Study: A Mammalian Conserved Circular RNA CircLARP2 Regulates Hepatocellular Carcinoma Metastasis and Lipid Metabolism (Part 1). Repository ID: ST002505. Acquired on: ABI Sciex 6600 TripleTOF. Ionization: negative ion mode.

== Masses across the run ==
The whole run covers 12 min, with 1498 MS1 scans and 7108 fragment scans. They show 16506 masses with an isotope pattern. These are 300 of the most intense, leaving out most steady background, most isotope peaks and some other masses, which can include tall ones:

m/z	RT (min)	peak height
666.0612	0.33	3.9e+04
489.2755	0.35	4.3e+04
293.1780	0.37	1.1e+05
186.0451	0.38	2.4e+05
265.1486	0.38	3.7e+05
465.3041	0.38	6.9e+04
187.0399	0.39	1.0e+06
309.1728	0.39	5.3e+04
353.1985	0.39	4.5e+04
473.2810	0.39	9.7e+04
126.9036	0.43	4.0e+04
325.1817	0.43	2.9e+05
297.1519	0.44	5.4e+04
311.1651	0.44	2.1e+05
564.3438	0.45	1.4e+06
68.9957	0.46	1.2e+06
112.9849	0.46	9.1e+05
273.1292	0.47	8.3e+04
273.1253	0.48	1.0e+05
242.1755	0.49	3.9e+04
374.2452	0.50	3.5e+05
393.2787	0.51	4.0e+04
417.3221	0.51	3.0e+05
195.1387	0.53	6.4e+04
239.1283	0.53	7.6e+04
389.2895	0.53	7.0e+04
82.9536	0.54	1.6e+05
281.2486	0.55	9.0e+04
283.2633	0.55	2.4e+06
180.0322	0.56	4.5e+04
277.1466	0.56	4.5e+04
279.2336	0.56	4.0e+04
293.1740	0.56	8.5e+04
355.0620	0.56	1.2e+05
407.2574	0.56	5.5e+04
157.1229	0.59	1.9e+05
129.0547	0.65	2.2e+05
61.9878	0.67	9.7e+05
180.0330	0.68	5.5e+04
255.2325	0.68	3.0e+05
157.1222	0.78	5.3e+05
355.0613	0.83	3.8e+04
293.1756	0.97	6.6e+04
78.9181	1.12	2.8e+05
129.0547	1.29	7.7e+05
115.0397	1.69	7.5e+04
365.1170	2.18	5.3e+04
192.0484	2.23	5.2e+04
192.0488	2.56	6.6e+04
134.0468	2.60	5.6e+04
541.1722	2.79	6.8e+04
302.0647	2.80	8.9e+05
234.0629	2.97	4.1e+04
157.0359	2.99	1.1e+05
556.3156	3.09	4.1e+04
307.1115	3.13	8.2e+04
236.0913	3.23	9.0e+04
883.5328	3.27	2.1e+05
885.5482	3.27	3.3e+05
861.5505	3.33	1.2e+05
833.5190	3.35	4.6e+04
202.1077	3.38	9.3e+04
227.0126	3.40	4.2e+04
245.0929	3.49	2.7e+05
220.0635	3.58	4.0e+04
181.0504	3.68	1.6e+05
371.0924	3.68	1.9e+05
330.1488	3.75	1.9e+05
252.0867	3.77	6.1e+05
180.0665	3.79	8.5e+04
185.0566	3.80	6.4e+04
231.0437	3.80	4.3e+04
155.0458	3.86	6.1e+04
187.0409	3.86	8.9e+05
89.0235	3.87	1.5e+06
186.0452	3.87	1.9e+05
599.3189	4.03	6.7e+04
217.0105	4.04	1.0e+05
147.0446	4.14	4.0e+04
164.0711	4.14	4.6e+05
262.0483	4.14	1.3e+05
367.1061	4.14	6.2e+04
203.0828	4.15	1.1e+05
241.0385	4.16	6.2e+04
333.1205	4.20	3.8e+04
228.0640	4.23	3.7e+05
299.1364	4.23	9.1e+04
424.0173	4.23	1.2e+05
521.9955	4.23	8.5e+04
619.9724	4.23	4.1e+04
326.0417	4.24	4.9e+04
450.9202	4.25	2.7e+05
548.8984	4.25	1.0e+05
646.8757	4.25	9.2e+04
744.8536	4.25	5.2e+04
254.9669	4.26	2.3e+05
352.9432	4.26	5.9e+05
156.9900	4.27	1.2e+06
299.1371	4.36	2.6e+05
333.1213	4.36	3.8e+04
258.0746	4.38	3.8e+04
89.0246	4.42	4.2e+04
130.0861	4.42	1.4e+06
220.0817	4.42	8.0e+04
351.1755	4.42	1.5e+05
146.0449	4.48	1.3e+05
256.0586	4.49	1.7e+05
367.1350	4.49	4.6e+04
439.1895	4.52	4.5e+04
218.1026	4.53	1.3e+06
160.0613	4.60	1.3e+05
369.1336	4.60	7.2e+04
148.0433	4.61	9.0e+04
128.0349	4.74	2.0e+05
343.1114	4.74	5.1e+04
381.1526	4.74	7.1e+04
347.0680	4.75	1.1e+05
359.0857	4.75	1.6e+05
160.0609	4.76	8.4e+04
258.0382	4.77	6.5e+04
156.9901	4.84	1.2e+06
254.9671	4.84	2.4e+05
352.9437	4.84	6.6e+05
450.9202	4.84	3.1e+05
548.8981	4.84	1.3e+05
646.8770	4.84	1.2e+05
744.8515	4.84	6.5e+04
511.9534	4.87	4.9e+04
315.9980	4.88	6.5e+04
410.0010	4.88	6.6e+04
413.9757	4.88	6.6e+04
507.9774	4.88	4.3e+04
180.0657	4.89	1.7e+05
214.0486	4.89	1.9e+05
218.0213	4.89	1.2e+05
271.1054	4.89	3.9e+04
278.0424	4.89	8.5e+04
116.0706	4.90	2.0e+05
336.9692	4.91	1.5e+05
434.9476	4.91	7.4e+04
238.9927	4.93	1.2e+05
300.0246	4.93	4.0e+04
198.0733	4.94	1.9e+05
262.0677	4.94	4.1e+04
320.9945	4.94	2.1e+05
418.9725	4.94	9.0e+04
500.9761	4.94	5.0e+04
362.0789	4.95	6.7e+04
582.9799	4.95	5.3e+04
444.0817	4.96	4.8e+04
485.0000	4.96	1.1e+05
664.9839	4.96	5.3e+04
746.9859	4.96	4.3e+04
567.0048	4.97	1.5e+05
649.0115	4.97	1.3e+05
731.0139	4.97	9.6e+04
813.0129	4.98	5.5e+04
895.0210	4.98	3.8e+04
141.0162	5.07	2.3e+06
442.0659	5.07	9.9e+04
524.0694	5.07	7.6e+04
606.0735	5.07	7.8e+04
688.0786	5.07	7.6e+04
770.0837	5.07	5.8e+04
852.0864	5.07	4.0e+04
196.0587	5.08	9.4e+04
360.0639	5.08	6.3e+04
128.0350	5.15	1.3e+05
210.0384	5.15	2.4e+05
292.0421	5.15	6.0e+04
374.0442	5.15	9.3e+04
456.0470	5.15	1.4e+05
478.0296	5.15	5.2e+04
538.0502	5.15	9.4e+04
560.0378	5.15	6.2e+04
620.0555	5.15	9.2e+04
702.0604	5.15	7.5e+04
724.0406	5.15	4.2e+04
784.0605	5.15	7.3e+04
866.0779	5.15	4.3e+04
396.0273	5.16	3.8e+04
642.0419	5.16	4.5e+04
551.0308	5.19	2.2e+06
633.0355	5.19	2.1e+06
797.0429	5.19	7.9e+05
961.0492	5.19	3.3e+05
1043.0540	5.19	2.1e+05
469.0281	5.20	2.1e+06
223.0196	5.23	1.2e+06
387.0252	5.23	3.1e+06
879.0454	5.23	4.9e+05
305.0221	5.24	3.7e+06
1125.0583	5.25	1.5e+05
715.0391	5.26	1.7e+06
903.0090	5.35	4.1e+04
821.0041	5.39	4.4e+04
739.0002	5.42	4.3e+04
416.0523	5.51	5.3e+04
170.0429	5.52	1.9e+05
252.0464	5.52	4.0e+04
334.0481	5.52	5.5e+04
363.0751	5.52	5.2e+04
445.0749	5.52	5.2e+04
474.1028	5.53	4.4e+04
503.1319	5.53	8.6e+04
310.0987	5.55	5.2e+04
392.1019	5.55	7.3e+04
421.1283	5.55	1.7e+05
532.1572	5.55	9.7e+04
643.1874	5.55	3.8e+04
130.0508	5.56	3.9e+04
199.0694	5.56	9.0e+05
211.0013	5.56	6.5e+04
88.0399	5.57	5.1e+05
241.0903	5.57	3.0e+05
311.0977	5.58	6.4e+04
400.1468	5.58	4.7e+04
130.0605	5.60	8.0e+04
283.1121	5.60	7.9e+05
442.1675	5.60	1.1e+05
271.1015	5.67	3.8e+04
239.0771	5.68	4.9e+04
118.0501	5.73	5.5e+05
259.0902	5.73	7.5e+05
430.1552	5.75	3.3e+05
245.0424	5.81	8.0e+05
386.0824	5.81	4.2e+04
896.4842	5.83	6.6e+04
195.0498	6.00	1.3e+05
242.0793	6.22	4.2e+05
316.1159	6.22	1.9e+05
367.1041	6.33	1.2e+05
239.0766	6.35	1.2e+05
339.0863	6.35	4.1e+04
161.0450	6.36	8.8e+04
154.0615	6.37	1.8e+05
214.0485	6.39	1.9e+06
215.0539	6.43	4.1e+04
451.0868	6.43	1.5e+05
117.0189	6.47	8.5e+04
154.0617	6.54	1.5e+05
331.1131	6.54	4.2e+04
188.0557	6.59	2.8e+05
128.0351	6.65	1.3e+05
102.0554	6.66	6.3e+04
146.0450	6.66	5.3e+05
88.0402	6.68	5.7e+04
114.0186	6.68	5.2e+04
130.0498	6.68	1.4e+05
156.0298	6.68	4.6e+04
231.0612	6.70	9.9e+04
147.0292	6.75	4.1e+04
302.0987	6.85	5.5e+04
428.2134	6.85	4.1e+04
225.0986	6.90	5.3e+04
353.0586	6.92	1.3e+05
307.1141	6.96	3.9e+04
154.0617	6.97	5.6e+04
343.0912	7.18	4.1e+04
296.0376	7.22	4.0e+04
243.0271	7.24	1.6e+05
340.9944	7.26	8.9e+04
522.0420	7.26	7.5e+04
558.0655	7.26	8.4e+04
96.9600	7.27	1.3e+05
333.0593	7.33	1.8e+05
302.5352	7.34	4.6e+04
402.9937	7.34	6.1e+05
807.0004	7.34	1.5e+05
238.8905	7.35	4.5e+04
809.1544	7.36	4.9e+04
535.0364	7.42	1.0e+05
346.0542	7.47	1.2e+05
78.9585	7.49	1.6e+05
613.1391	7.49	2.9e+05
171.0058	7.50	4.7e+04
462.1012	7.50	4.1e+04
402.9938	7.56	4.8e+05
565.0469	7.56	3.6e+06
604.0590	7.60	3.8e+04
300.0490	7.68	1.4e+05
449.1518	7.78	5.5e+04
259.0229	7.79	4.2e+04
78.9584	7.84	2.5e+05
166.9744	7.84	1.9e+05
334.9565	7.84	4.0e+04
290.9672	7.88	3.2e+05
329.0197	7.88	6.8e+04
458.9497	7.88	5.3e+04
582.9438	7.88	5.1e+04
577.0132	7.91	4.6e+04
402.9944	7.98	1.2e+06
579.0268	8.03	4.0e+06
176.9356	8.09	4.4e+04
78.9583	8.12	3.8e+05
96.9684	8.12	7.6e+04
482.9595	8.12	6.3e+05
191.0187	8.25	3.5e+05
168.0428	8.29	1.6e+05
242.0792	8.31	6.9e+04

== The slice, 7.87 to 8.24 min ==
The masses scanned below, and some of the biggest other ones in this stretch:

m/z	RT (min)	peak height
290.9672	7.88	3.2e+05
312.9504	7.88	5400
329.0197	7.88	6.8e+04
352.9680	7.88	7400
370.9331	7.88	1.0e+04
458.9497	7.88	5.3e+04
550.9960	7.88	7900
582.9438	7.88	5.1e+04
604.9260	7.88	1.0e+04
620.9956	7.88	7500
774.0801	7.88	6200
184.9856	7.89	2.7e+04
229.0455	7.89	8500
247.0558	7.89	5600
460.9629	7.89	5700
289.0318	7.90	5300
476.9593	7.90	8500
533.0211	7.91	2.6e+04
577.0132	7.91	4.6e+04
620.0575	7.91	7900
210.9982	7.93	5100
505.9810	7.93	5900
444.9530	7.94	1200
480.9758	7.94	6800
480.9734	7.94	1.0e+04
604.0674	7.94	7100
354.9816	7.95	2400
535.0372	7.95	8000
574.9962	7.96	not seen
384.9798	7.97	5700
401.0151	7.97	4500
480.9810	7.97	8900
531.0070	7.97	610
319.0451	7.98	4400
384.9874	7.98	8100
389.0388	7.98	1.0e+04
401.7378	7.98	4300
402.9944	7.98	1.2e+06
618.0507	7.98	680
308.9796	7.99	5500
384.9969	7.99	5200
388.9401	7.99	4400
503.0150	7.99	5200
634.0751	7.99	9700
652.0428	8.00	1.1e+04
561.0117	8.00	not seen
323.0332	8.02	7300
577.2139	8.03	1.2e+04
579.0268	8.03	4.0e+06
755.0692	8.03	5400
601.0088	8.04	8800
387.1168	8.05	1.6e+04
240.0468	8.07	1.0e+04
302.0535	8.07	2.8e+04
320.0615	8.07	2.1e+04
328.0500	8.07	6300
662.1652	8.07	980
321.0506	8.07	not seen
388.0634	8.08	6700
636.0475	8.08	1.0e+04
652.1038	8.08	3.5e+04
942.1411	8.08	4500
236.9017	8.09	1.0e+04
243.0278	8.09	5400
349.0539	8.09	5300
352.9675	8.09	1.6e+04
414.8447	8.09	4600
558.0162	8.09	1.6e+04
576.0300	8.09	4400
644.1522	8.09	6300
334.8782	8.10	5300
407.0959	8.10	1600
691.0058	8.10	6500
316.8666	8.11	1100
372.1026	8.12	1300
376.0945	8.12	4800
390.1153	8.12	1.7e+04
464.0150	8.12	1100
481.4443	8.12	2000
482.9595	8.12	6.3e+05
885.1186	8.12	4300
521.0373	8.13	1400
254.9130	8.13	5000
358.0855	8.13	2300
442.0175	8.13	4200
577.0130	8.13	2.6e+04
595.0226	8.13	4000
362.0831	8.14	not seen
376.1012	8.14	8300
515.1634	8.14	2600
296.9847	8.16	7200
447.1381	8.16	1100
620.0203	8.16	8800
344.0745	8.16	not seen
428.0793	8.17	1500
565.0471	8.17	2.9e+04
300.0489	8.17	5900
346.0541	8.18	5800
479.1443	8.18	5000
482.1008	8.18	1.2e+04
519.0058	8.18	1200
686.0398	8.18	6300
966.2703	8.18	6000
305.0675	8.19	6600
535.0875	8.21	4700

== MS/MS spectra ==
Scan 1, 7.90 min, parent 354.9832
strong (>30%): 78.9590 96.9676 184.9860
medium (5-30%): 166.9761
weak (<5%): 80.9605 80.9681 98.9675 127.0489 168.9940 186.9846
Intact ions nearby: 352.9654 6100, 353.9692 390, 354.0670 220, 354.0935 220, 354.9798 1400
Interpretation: Ion formula C6H13O13P2-; adduct and structure open. Another ion of the same compound would help confirm this. (p = 0.92).
Peaks:
78.9590 = O3P-
166.9761 = C3H4O6P-
184.9860 = C3H6O7P-

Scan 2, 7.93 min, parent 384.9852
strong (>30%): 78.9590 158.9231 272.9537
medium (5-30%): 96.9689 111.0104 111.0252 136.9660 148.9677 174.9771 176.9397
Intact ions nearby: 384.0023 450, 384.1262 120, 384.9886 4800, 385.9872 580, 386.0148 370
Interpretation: Ion formula C9H11N2O11P2-; adduct and structure open. (p = 0.99).
Peaks:
78.9590 = O3P-
96.9689 = H2O4P-

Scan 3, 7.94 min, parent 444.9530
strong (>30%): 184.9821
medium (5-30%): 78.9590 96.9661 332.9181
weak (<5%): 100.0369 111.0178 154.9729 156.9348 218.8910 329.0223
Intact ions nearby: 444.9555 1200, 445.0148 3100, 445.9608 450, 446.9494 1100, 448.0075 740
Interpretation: Reads as inorganic or metal-containing ion. (p = 0.65) The spectrum may be mixed.

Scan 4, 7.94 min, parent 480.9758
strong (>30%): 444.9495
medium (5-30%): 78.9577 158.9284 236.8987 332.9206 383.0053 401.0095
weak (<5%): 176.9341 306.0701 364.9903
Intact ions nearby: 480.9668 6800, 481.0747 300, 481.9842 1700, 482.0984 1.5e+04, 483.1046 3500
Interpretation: Reads as inorganic or metal-containing ion. (p = 0.80)

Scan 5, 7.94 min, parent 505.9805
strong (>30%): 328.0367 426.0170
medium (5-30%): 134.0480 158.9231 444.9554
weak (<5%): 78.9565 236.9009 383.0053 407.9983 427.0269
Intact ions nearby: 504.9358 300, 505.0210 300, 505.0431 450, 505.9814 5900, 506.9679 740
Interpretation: Tentative composition C10H14N5O13P2S-. This scan alone may not settle the call.

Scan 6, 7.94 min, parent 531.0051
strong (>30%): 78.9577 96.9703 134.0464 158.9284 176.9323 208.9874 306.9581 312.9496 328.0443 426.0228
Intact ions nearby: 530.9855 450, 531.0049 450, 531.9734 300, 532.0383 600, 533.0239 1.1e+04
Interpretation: Reads as inorganic or metal-containing ion. (p = 0.65)

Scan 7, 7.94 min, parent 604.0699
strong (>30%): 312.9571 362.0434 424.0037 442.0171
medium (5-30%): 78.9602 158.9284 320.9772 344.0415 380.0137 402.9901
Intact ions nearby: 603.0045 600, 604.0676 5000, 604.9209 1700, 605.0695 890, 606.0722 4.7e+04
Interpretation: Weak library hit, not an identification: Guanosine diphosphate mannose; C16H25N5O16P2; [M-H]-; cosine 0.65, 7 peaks. No formula scored well. Losses from the precursor: C6H10O5 to 442.0171, C6H12O6 to 424.0037.

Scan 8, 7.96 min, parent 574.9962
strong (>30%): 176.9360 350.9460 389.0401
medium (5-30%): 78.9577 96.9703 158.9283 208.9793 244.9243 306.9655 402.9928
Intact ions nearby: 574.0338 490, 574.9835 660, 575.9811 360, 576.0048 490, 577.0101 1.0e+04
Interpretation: Reads as inorganic or metal-containing ion. (p = 0.65)

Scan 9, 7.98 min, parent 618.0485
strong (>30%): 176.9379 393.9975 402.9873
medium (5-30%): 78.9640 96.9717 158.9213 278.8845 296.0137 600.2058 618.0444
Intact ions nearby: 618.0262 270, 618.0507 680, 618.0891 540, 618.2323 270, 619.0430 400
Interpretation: Tentative composition C16H22N5O17P2-. The spectrum may be mixed.

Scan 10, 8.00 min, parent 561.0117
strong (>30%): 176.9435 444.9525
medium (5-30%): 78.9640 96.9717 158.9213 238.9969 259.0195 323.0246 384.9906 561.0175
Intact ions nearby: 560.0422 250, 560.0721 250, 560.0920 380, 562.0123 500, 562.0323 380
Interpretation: Reads as inorganic or metal-containing ion. (p = 0.65)

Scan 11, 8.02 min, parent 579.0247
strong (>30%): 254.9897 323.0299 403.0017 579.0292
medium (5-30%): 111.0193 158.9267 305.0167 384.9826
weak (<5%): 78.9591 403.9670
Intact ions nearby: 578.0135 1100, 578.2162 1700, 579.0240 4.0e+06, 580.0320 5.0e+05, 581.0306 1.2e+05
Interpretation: Ion formula C15H21N2O18P2-; adduct and structure open. (p = 0.94). Likely class: Pyrimidine nucleotides.
Peaks:
78.9591 = O3P-
111.0193 = C4H3N2O2-
579.0292 = precursor

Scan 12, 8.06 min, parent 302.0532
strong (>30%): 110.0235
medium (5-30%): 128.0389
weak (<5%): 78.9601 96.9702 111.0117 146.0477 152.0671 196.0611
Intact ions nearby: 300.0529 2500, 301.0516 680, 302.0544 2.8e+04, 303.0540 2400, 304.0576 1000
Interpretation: Likely formula C11H13NO9 ([M-H]-, ion C11H12NO9-). (p = 0.96). Likely class: Carboxylic acids and derivatives.
Peaks:
110.0235 = C5H4NO2-
Ranked candidates for C11H13NO9 [M-H]-:
O=C(O)CCC(C(=O)O)N1C(=O)CC(O)(CC(=O)O)C1=O: 0.12
O=C(O)C=C(CC(=O)NC(CCC(=O)O)C(=O)O)C(=O)O (in silico): 0.11
none of these: 0.77

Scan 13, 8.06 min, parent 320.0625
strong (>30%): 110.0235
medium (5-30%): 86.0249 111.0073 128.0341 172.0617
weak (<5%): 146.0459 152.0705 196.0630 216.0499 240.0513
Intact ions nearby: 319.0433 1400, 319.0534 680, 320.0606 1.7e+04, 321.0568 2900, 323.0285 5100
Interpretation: Likely formula C11H15NO10 ([M-H]-, ion C11H14NO10-). (p = 0.99). Likely class: Carboxylic acids and derivatives.
Peaks:
86.0249 = C3H4NO2-
110.0235 = C5H4NO2-
111.0073 = C5H3O3-
128.0341 = C5H6NO3-
172.0617 = C7H10NO4-
Ranked candidates for C11H15NO10 [M-H]-:
O=C(O)CCC(NC(=O)CC(O)(CC(=O)O)C(=O)O)C(=O)O: 0.47
O=C(O)CCC(NC(=O)C(O)(CC(=O)O)CC(=O)O)C(=O)O: 0.30
none of these: 0.23

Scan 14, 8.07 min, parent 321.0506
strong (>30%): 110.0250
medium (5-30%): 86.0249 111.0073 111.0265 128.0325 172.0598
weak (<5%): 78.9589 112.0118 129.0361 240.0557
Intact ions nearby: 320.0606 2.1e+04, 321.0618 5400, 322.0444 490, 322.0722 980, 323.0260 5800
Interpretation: Tentative composition C8H16O11P-. What was isolated is the M+2 isotope of that ion.

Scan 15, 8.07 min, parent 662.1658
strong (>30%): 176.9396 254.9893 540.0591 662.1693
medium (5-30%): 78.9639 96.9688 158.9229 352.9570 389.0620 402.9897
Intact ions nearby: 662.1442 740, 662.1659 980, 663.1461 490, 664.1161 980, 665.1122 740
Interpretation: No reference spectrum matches. No formula scored well.

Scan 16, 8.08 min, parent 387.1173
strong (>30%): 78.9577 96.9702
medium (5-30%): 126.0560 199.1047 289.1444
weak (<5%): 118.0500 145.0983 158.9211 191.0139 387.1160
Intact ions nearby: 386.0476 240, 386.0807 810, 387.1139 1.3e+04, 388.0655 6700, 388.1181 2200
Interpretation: Likely formula C12H25N2O10P ([M-H]-, ion C12H24N2O10P-). (p = 0.96).
Peaks:
78.9577 = O3P-
96.9702 = H2O4P-
126.0560 = C6H8NO2-
387.1160 = precursor

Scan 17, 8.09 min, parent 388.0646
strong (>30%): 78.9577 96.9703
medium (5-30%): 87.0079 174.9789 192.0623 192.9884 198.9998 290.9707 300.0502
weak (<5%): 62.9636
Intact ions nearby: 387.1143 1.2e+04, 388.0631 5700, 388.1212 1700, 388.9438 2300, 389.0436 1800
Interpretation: Tentatively 5-N-Acetyl-9-O-phospho-neuraminic acid, CC(=O)NC1C(O)CC(O)(C(=O)O)OC1C(O)C(O)COP(=O)(O)O (C11H20NO12P, [M-H]-). (p = 0.64). Likely class: Organooxygen compounds. This scan alone may not settle the call.
Peaks:
78.9577 = O3P-
87.0079 = C3H3O3-
96.9703 = H2O4P-
174.9789 = C5H4O5P-
198.9998 = C4H8O7P-
300.0502 = C8H15NO9P-
Ranked candidates for C11H20NO12P [M-H]-:
5-N-Acetyl-9-O-phospho-neuraminic acid, CC(=O)NC1C(O)CC(O)(C(=O)O)OC1C(O)C(O)COP(=O)(O)O: 0.64
CC(=O)NC(C(O)CC(=O)C(=O)O)C(O)C(O)C(O)COP(=O)(O)O: 0.13
none of these: 0.23

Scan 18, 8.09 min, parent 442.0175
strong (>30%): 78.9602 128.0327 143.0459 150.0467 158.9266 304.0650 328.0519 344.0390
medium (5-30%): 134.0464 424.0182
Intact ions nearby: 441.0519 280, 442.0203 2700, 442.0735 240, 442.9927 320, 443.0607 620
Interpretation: Ion formula C10H14N5O11P2-; adduct and structure open. (p = 0.97).
Peaks:
78.9602 = O3P-
143.0459 = C5H7N2O3-
328.0519 = C10H10N5O8-
344.0390 = C10H11N5O7P-

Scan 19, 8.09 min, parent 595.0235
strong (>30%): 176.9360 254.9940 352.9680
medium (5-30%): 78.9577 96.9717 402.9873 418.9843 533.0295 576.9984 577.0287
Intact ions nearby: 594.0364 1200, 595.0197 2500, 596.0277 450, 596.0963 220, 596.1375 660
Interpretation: Reads as inorganic or metal-containing ion. (p = 0.80)

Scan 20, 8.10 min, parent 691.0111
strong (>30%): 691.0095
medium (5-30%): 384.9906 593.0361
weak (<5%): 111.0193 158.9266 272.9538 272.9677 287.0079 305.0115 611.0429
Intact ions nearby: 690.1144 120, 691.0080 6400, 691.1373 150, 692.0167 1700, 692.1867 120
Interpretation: Tentative composition C17H20F3N2O20P2-. Another ion of the same compound would help confirm this.

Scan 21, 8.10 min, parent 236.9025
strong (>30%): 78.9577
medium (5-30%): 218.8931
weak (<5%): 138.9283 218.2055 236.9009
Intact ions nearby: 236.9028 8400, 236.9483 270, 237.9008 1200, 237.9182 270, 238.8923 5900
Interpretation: Reads as inorganic or metal-containing ion. (p = 0.80)

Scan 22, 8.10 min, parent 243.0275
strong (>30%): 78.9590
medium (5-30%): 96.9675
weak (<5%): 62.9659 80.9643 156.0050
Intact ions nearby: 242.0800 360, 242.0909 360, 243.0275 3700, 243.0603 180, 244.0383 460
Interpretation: Likely formula C6H13O8P ([M-H]-, ion C6H12O8P-). (p = 0.84).
Peaks:
78.9590 = O3P-
Ranked candidates:
beta-fucose 1-phosphate, CC1OC(OP(=O)(O)O)C(O)C(O)C1O as [M-H]-: 0.05
Sorbitol-6-phosphate, O=P(O)(O)OCC(O)C(O)C(O)C(O)CO as [M-H-H2O]-: 0.05
COC1C(COP(=O)(O)O)OC(O)C1O as [M-H]-: 0.04
COC1OC(COP(=O)(O)O)C(O)C1O as [M-H]-: 0.04
none of these: 0.82

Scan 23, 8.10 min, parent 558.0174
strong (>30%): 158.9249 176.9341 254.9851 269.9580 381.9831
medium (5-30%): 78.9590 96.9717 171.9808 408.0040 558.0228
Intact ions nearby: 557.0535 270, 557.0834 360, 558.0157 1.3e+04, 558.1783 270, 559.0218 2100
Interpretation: Reads as inorganic or metal-containing ion. (p = 0.80)

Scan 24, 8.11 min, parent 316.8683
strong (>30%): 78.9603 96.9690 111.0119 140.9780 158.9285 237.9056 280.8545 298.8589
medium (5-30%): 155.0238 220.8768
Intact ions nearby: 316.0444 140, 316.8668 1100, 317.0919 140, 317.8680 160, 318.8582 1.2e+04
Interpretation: Reads as inorganic or metal-containing ion. (p = 0.65)

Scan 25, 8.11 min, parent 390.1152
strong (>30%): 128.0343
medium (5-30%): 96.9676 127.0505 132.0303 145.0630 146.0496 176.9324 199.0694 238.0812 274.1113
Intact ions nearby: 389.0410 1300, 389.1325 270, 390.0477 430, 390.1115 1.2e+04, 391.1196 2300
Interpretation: [M-H]- of C14H21N3O10; a weak lead is Glu-Glu-Asp, NC(CCC(=O)O)C(=O)NC(CCC(=O)O)C(=O)NC(CC(=O)O)C(=O)O or something close to it. (p = 0.51).
Peaks:
127.0505 = C5H7N2O2-
128.0343 = C5H6NO3-
132.0303 = C4H6NO4-
145.0630 = C5H9N2O3-
Ranked candidates for C14H21N3O10 [M-H]-:
Glu-Glu-Asp, NC(CCC(=O)O)C(=O)NC(CCC(=O)O)C(=O)NC(CC(=O)O)C(=O)O: 0.13
none of these: 0.87

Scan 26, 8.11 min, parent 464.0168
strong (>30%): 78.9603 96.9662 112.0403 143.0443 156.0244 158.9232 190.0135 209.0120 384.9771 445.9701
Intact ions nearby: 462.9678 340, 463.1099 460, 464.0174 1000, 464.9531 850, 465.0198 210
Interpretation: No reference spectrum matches. No formula scored well. Low-mass fragments fit 112.0403 C5H6NO2-.

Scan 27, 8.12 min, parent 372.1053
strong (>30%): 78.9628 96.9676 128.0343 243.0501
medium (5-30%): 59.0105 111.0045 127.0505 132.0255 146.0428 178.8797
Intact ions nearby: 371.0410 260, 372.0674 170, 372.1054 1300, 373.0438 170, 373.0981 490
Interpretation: Tentative composition C14H18N3O9-. Another ion of the same compound would help confirm this. Much of the strong signal is not assigned to this ion.

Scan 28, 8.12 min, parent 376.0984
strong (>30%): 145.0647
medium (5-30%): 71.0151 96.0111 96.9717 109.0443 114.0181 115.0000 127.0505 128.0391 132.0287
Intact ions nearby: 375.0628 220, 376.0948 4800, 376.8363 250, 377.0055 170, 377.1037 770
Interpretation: Likely formula C13H19N3O10 ([M-H]-, ion C13H18N3O10-). (p = 0.93). Likely class: Carboxylic acids and derivatives.
Peaks:
71.0151 = C3H3O2-
127.0505 = C5H7N2O2-
132.0287 = C4H6NO4-
Ranked candidates for C13H19N3O10 [M-H]-:
Glu-Asp-Asp, NC(CCC(=O)O)C(=O)NC(CC(=O)O)C(=O)NC(CC(=O)O)C(=O)O: 0.19
NC(CCC(=O)NC(CC(=O)O)C(=O)NC(CC(=O)O)C(=O)O)C(=O)O (in silico): 0.16
none of these: 0.65

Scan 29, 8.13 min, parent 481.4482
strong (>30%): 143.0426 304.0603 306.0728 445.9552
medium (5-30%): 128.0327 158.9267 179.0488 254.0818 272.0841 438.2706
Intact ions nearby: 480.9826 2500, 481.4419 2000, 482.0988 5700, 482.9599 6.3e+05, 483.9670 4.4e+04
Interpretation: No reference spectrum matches. No formula scored well.

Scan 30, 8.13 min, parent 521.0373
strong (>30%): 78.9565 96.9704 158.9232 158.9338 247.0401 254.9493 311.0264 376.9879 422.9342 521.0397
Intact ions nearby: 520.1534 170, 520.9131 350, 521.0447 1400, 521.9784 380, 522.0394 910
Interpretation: Tentative composition C17H19N2O13P2-.

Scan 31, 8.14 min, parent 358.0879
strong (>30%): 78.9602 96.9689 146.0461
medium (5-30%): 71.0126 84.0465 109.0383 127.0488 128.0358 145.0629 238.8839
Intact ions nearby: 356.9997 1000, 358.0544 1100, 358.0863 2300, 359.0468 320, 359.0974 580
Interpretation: Tentative composition C13H16N3O9-. Another ion of the same compound would help confirm this. Much of the strong signal is not assigned to this ion.

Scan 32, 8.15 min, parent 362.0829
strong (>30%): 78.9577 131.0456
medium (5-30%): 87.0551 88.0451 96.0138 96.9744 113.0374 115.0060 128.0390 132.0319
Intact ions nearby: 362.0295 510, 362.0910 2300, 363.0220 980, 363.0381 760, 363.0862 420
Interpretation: Likely formula C12H17N3O10 ([M-H]-, ion C12H16N3O10-). This scan alone may not settle the call. (p = 0.91).
Peaks:
87.0551 = C3H7N2O-
131.0456 = C4H7N2O3-
Ranked candidates for C12H17N3O10 [M-H]-:
Asp-Asp-Asp, NC(CC(=O)O)C(=O)NC(CC(=O)O)C(=O)NC(CC(=O)O)C(=O)O: 0.41
none of these: 0.59

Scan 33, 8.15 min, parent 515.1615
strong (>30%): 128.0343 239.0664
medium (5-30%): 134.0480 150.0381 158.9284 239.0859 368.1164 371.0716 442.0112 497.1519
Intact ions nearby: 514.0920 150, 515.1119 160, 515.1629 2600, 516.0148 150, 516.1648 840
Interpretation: Likely formula C20H28N4O12 ([M-H]-, ion C20H27N4O12-). This scan alone may not settle the call. (p = 0.80).
Peaks:
128.0343 = C5H6NO3-
239.0664 = C10H11N2O5-
368.1164 = C13H22NO11-
497.1519 = C20H25N4O11-
Ranked candidates for C20H28N4O12 [M-H]-:
O=C(O)CCC(NC(=O)C(CCC(=O)O)NC(=O)C(CCC(=O)O)NC(=O)C1CCC(=O)N1)C(=O)O (in silico): 0.10
O=C(O)CCC1NC(=O)C(CCC(=O)O)NC(=O)C(CCC(=O)O)NC(=O)C(CCC(=O)O)NC1=O (in silico): 0.05
none of these: 0.85

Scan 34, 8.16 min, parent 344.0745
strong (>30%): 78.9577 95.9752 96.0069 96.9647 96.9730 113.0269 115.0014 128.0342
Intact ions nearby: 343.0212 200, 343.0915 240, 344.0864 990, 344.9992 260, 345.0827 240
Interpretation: Tentative composition C12H14N3O9-. Another ion of the same compound would help confirm this. Much of the strong signal is not assigned to this ion.

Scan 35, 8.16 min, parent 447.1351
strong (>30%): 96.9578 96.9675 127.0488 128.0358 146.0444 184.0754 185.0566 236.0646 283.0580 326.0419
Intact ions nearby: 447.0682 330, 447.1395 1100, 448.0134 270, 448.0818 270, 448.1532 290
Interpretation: Tentative composition C14H28N2O12P-. Another ion of the same compound would help confirm this. (p = 0.53).
Peaks:
128.0358 = C5H6NO3-
146.0444 = C5H8NO4-
185.0566 = C7H9N2O4-

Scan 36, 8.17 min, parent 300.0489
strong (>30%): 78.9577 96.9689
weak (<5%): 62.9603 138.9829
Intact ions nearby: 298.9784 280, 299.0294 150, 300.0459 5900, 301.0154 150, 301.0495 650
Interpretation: Tentatively N-Acetyl-D-Glucosamine 6-Phosphate, CC(=O)NC1C(O)OC(COP(=O)(O)O)C(O)C1O (C8H16NO9P, [M-H]-). (p = 0.61). Likely class: Organooxygen compounds.
Peaks:
78.9577 = O3P-
96.9689 = H2O4P-
Ranked candidates for C8H16NO9P [M-H]-:
N-Acetyl-D-Glucosamine 6-Phosphate, CC(=O)NC1C(O)OC(COP(=O)(O)O)C(O)C1O: 0.61
CC(=O)NC(C=O)C(O)C(O)C(O)COP(=O)(O)O: 0.07
none of these: 0.32

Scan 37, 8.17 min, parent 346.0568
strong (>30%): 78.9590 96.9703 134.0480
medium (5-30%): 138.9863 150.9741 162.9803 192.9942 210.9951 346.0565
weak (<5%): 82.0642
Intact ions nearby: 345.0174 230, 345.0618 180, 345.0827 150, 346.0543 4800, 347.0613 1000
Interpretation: Ion formula C10H13N5O7P-; adduct and structure open. (p = 1.00). Likely class: Purine nucleotides.
Peaks:
78.9590 = O3P-
96.9703 = H2O4P-
346.0565 = precursor

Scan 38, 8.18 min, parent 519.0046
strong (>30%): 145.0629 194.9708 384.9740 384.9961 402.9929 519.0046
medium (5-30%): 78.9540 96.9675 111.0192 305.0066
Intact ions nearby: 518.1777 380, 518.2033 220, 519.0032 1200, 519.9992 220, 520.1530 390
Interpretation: Tentative composition C13H17N2O16P2-. Another ion of the same compound would help confirm this.

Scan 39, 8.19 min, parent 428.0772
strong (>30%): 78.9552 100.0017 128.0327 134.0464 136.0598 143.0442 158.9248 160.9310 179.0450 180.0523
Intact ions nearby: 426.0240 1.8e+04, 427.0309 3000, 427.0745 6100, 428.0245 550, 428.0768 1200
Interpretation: Tentative composition C13H22N3O9S2-. Another ion of the same compound would help confirm this. (p = 0.52).
Peaks:
134.0464 = C4H8NO4-
179.0450 = C8H7N2O3-

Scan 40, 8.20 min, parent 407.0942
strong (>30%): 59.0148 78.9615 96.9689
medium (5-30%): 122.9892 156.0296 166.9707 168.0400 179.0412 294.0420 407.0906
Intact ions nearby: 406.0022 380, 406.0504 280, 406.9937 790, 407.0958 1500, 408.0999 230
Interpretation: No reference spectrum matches. No formula scored well. Low-mass fragments fit 168.0400 C6H6N3O3-, 59.0148 C2H3O2-.

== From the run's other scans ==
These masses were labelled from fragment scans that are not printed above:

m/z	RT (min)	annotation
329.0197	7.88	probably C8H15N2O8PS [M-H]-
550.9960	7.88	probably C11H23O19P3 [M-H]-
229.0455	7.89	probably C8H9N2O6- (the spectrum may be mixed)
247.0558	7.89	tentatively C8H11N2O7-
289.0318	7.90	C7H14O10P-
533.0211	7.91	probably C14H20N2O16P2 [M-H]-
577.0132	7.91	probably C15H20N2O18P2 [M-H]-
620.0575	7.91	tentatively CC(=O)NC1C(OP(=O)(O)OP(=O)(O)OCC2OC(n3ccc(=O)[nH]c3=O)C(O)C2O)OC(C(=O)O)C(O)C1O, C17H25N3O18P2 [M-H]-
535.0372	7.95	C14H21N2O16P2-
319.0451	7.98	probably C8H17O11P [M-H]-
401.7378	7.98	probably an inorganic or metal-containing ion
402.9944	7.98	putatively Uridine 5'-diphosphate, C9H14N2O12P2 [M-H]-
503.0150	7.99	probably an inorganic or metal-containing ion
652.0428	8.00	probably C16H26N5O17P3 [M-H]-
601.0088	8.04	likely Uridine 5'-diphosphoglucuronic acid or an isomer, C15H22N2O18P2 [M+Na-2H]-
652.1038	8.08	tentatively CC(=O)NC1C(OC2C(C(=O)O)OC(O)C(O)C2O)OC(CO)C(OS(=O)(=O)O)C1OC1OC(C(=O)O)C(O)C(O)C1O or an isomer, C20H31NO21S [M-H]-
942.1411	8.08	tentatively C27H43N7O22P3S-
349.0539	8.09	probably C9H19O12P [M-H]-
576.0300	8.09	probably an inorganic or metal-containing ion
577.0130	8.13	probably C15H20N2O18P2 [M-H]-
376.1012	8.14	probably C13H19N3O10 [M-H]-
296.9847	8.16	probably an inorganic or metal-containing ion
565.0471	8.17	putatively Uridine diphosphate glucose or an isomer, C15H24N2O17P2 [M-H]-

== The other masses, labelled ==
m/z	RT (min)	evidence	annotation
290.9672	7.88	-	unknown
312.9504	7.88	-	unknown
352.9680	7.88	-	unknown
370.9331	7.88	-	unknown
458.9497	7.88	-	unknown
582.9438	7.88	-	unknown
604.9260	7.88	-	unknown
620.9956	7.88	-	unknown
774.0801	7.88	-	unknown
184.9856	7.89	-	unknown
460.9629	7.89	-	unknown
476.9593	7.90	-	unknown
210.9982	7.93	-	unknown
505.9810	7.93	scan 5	tentatively C10H14N5O13P2S-
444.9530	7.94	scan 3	probably an inorganic or metal-containing ion
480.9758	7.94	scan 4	probably an inorganic or metal-containing ion
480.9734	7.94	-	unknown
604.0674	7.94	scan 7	unknown
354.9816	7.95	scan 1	probably C6H13O13P2-
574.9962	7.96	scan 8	probably an inorganic or metal-containing ion (not in the survey scan, so doubtful)
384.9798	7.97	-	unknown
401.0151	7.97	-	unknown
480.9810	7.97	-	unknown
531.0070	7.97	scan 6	probably an inorganic or metal-containing ion
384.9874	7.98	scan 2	C9H11N2O11P2-
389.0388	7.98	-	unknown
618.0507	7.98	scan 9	tentatively C16H22N5O17P2- (the spectrum may be mixed)
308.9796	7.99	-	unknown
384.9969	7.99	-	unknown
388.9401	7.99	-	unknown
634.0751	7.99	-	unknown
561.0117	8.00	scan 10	probably an inorganic or metal-containing ion (not in the survey scan, so doubtful)
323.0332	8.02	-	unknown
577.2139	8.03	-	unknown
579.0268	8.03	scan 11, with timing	probably [M-H]- of the molecule that gives 601.0088 (likely Uridine 5'-diphosphoglucuronic acid or an isomer)
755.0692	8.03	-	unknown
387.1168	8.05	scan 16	probably C12H25N2O10P [M-H]-
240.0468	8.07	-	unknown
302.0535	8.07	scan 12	probably C11H13NO9 [M-H]-
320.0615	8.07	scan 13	probably C11H15NO10 [M-H]-
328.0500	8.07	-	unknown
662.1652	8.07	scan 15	unknown
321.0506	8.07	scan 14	perhaps an isotope peak of C8H16O11P- (not in the survey scan, so doubtful)
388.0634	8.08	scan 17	tentatively 5-N-Acetyl-9-O-phospho-neuraminic acid, C11H20NO12P [M-H]-
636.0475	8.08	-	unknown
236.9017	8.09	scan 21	probably an inorganic or metal-containing ion
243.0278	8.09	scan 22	probably C6H13O8P [M-H]-
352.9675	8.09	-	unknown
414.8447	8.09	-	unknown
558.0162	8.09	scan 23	probably an inorganic or metal-containing ion
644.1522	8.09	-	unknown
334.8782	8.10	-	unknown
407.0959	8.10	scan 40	unknown
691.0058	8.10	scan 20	tentatively C17H20F3N2O20P2-
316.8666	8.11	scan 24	probably an inorganic or metal-containing ion
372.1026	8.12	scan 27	tentatively C14H18N3O9- (the spectrum may be mixed)
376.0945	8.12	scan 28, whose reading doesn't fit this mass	unknown
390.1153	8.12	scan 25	tentatively Glu-Glu-Asp or an isomer, C14H21N3O10 [M-H]-
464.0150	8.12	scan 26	unknown
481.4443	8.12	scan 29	unknown
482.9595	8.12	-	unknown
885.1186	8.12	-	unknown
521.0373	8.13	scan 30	tentatively C17H19N2O13P2-
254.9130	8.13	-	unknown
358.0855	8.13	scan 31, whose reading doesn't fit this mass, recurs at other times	unknown (perhaps background, or a peak's tail)
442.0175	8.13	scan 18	C10H14N5O11P2-
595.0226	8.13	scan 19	probably an inorganic or metal-containing ion
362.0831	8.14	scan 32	probably C12H17N3O10 [M-H]- (not in the survey scan, so doubtful)
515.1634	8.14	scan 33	probably C20H28N4O12 [M-H]-
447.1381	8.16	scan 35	tentatively C14H28N2O12P-
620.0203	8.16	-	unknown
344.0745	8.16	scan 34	tentatively C12H14N3O9- (the spectrum may be mixed) (not in the survey scan, so doubtful)
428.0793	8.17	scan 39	tentatively C13H22N3O9S2-
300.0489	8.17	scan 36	tentatively N-Acetyl-D-Glucosamine 6-Phosphate, C8H16NO9P [M-H]-
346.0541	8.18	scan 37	C10H13N5O7P-
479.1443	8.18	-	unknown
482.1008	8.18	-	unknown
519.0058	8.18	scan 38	tentatively C13H17N2O16P2-
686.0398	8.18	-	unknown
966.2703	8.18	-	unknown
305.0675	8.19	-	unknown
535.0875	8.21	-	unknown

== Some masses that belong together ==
- At 8.04 min, 2 masses probably come from one molecule, likely Uridine 5'-diphosphoglucuronic acid or an isomer (C15H22N2O18P2): 601.0088 [M+Na-2H]- and 579.0268 [M-H]-.